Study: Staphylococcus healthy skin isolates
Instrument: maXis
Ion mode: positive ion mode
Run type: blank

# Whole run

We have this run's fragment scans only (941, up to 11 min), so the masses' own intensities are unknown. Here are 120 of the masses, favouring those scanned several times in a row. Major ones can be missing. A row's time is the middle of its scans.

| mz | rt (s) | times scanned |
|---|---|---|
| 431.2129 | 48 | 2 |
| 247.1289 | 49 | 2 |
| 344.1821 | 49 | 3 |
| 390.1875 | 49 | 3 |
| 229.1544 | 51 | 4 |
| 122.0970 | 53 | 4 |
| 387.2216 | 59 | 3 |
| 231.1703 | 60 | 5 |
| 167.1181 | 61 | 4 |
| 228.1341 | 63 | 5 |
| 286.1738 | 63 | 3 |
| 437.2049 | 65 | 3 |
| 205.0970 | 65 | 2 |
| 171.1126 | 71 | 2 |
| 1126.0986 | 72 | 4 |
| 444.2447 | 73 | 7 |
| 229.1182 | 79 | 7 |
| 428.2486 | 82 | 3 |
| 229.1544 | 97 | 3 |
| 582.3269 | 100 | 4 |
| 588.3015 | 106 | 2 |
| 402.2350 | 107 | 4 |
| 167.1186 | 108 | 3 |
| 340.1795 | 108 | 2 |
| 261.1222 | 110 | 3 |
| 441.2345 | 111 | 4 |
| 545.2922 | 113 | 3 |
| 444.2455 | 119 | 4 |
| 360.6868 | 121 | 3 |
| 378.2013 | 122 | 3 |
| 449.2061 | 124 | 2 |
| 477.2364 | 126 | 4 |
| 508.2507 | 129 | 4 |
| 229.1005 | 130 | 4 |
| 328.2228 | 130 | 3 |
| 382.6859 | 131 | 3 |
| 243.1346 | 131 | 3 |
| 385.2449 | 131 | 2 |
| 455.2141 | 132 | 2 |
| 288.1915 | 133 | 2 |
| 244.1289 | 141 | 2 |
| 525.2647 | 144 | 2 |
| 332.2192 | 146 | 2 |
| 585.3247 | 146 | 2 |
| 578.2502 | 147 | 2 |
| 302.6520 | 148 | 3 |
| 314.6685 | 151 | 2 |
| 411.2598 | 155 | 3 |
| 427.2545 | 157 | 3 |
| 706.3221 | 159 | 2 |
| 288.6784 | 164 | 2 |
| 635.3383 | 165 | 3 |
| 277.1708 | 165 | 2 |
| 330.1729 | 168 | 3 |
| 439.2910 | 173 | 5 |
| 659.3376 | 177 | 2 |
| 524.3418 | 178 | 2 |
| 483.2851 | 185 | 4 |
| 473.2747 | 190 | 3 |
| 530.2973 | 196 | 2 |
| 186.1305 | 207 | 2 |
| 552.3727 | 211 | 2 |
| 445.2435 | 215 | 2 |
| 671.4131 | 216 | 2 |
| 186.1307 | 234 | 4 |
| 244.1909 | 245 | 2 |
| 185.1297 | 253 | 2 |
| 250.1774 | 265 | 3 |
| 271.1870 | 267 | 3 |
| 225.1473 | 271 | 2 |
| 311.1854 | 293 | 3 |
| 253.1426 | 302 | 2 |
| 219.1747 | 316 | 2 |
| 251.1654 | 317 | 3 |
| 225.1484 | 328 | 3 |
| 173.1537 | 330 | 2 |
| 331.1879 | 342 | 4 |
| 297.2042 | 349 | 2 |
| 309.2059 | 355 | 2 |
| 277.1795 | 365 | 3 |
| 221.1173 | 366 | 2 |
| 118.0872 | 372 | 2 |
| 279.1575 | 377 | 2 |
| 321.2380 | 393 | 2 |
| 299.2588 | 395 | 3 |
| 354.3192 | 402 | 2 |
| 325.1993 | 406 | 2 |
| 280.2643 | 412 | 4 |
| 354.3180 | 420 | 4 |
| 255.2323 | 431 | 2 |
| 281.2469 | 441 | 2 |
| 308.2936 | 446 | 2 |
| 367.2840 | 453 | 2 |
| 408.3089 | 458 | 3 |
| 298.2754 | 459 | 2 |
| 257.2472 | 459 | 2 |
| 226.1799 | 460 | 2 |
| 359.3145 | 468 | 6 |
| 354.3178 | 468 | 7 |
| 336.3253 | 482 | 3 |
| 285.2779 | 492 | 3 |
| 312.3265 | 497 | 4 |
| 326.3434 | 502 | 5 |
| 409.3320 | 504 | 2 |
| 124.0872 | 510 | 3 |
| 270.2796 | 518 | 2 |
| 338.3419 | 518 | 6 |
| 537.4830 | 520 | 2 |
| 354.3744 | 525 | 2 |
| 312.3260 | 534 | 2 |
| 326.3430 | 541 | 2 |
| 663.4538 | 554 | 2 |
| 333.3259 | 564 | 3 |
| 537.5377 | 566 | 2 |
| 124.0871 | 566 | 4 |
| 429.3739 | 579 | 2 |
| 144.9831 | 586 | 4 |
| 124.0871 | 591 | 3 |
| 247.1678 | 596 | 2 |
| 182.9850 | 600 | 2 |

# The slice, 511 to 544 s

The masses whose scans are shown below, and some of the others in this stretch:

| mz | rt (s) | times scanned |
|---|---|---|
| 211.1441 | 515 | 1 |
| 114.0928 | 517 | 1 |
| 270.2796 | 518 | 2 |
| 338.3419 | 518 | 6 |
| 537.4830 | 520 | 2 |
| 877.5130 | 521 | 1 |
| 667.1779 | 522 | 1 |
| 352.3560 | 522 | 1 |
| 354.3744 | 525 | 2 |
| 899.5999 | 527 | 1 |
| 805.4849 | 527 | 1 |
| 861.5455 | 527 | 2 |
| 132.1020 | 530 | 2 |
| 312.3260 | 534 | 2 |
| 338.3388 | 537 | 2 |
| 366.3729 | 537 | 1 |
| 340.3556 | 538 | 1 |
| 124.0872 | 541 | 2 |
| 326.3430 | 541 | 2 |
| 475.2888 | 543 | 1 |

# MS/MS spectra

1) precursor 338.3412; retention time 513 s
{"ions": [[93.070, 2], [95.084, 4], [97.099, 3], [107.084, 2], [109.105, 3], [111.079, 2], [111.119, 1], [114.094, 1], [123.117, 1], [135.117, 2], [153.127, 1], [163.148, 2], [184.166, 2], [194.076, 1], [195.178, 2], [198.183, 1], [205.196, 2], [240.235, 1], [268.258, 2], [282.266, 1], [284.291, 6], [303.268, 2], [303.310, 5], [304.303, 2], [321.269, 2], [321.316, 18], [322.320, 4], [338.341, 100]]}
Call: Composition C22H44NO+; not identified further. Confidence 0.92.
Fragment ions: 93.070: C7H9+; 95.084: C7H11+; 107.084: C8H11+; 111.079: C7H11O+; 123.117: C9H15+; 135.117: C10H15+; 153.127: C10H17O+; 163.148: C12H19+; 198.183: C12H24NO+; 304.303: C21H38N+; 321.316: C22H41O+ (NH3 lost); 338.341: C22H44NO+ (precursor)

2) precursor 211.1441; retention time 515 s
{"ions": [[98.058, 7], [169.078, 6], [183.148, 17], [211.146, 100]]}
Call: Likely formula C11H18N2O2 ([M+H]+, ion C11H19N2O2+). Confidence 0.84. Likely class: Carboxylic acids and derivatives.
Structure candidates for C11H18N2O2 [M+H]+, most likely first: Cyclo(proline-leucine), CC(C)CC1NC(=O)C2CCCN2C1=O 0.37; CC(C)CC1C(=O)NC2CCCC(=O)N21 0.04; other 0.59
Fragment ions: 183.148: C10H19N2O+ (CO lost)

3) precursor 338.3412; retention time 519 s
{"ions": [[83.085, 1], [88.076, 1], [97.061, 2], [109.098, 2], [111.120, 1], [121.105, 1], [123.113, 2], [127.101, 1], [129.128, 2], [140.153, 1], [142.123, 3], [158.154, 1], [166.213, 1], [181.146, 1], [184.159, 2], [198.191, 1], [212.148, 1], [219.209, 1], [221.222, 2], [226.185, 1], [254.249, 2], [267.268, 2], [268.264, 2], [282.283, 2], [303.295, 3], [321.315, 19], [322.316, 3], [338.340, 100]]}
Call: Tentative composition C22H44NO+. Confidence 0.87.
Fragment ions: 83.085: C6H11+; 88.076: C4H10NO+; 129.128: C8H17O+; 142.123: C8H16NO+; 158.154: C9H20NO+; 254.249: C16H32NO+ (C6H12 lost); 267.268: C18H35O+ (C4H9N lost); 268.264: C17H34NO+ (C5H10 lost); 321.315: C22H41O+ (NH3 lost); 338.340: C22H44NO+ (precursor)

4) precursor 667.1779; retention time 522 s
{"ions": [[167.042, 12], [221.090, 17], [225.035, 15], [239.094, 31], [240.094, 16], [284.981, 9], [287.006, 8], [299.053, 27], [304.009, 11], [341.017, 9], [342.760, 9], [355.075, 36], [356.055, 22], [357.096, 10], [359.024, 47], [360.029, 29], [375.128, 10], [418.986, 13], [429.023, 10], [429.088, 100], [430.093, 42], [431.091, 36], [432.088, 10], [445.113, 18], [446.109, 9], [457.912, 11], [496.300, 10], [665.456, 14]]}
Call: Reads as siloxane background ion. A better scan would help confirm this. Confidence 0.93.

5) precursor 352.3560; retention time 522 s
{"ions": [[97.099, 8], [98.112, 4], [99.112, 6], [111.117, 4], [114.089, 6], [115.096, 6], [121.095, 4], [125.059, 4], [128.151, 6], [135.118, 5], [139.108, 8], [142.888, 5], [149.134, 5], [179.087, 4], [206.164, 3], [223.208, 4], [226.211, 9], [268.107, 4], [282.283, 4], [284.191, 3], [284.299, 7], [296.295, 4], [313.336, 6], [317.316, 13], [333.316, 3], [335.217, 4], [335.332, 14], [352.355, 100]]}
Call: Tentative composition C23H46NO+.

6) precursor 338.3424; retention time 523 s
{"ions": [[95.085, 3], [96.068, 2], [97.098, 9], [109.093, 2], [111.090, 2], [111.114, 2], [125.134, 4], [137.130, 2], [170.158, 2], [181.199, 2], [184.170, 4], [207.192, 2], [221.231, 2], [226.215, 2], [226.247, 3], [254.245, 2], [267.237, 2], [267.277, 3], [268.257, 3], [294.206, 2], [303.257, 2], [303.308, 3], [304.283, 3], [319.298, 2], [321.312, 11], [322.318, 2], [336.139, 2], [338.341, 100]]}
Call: Tentatively the lipid FA 22:1 amide (C22H43NO, [M+H]+).

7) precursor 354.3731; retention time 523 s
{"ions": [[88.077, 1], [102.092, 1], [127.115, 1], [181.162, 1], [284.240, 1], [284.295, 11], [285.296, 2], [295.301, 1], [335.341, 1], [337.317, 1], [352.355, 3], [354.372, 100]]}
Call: Likely formula C23H47NO ([M+H]+, ion C23H48NO+). Confidence 0.88.
Structure candidates for C23H47NO [M+H]+, most likely first: amylamine-C18:0, CCCCCCCCCCCCCCCCCC(=O)NCCCCC 0.19; N-(3-methylbutyl)octadecanamide, CCCCCCCCCCCCCCCCCC(=O)NCCC(C)C 0.06; N-pentan-3-yloctadecanamide, CCCCCCCCCCCCCCCCCC(=O)NC(CC)CC 0.04; other 0.71
Fragment ions: 88.077: C4H10NO+; 102.092: C5H12NO+; 284.295: C18H38NO+ (C5H10 lost); 295.301: C20H39O+ (C3H9N lost); 354.372: C23H48NO+ (precursor)

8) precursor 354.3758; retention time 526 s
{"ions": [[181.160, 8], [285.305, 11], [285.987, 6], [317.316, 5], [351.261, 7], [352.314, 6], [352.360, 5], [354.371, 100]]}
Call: Composition C23H48NO+; not identified further. A better scan would help confirm this.

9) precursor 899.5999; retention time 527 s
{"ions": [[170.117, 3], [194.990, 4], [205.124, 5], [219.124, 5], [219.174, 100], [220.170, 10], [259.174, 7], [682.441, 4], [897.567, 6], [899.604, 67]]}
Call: Tentative composition C56H83O9+. Another ion of the same compound would help confirm this. Confidence 0.60.
Fragment ions: 205.124: C13H17O2+; 219.124: C10H19O5+; 219.174: C15H23O+; 899.604: C56H83O9+ (precursor)

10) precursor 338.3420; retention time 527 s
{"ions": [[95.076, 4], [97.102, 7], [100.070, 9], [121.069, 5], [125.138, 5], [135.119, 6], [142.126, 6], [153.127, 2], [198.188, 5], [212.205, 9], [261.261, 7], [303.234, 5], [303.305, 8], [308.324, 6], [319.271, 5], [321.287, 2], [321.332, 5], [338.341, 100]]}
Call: Composition C22H44NO+; not identified further. A better scan would help confirm this.

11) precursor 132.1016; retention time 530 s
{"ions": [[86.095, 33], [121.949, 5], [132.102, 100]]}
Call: Likely formula C6H13NO2 ([M+H]+, ion C6H14NO2+). Confidence 0.92. Likely class: Carboxylic acids and derivatives. A better scan would help confirm this.
Structure candidates for C6H13NO2 [M+H]+, most likely first: Leucine, CC(C)CC(N)C(=O)O 0.45; Isoleucine, CCC(C)C(N)C(=O)O 0.07; other 0.48
Fragment ions: 86.095: C5H12N+ (CH2O2 lost); 132.102: C6H14NO2+ (precursor)

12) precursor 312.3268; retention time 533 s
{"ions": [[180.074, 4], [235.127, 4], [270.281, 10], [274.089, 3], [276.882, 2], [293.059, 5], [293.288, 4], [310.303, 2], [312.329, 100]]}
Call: Tentative composition C20H42NO+. A better scan would help confirm this.

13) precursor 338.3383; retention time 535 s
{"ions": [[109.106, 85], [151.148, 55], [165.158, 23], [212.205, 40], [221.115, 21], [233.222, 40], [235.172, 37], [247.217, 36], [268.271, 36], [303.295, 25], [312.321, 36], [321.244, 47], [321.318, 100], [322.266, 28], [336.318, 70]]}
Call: Tentative composition C22H44NO+. A better scan would help confirm this.

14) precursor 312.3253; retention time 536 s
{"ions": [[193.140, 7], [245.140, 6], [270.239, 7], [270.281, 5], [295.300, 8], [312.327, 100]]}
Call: Composition C20H42NO+; not identified further.

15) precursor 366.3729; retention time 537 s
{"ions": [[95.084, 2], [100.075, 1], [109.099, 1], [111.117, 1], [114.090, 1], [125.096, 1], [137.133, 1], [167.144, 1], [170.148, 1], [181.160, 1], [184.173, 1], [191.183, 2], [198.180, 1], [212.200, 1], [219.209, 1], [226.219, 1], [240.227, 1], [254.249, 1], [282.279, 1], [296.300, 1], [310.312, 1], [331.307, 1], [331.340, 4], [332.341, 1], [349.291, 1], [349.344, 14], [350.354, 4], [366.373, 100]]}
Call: Tentatively the lipid FA 24:1 amide (C24H47NO, [M+H]+). Confidence 0.58.
Fragment ions: 95.084: C7H11+; 100.075: C5H10NO+; 111.117: C8H15+; 114.090: C6H12NO+; 125.096: C8H13O+; 137.133: C10H17+; 167.144: C11H19O+; 181.160: C12H21O+; 212.200: C13H26NO+; 226.219: C14H28NO+; 254.249: C16H32NO+; 282.279: C18H36NO+ (C6H12 lost); 310.312: C20H40NO+ (C4H8 lost); 349.344: C24H45O+ (NH3 lost); 366.373: C24H48NO+ (precursor)

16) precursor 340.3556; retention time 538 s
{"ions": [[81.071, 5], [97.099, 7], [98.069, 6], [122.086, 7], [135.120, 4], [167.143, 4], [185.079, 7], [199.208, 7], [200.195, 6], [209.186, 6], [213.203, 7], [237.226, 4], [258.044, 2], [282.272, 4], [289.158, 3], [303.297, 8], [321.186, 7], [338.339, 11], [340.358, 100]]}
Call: Composition C22H46NO+; not identified further. A better scan would help confirm this.

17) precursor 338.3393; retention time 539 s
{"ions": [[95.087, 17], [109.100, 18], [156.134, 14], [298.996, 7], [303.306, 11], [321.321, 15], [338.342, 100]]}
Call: Tentative composition C22H44NO+.

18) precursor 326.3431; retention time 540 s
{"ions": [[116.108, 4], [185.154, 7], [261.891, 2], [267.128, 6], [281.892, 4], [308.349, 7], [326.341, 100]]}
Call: Tentative composition C21H44NO+. A better scan would help confirm this.

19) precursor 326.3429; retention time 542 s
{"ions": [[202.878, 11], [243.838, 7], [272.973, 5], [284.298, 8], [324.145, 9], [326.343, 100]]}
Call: Tentative composition C21H44NO+. A better scan would help confirm this.

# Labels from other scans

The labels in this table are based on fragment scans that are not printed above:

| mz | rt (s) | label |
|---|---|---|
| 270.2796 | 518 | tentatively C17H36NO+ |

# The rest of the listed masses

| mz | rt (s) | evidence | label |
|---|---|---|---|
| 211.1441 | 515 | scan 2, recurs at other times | probably C11H18N2O2 [M+H]+ (perhaps background, or a peak's tail) |
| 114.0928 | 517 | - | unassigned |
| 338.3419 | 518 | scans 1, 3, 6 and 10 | tentatively FA 22:1 amide, C22H43NO [M+H]+, usually a lab contaminant |
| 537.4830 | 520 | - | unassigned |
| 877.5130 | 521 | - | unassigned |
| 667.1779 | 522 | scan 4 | probably a siloxane background ion |
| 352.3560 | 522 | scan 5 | tentatively C23H46NO+ |
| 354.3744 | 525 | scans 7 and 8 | probably C23H47NO [M+H]+ |
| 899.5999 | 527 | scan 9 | tentatively C56H83O9+ |
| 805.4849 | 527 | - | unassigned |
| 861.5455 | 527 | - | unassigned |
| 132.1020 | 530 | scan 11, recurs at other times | probably C6H13NO2 [M+H]+ (perhaps background, or a peak's tail) |
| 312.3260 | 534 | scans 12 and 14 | tentatively C20H42NO+ |
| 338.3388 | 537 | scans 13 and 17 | tentatively C22H44NO+ |
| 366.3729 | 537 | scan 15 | tentatively FA 24:1 amide, C24H47NO [M+H]+, usually a lab contaminant |
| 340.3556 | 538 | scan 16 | probably C22H46NO+ |
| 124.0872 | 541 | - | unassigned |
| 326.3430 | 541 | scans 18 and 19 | tentatively C21H44NO+ |
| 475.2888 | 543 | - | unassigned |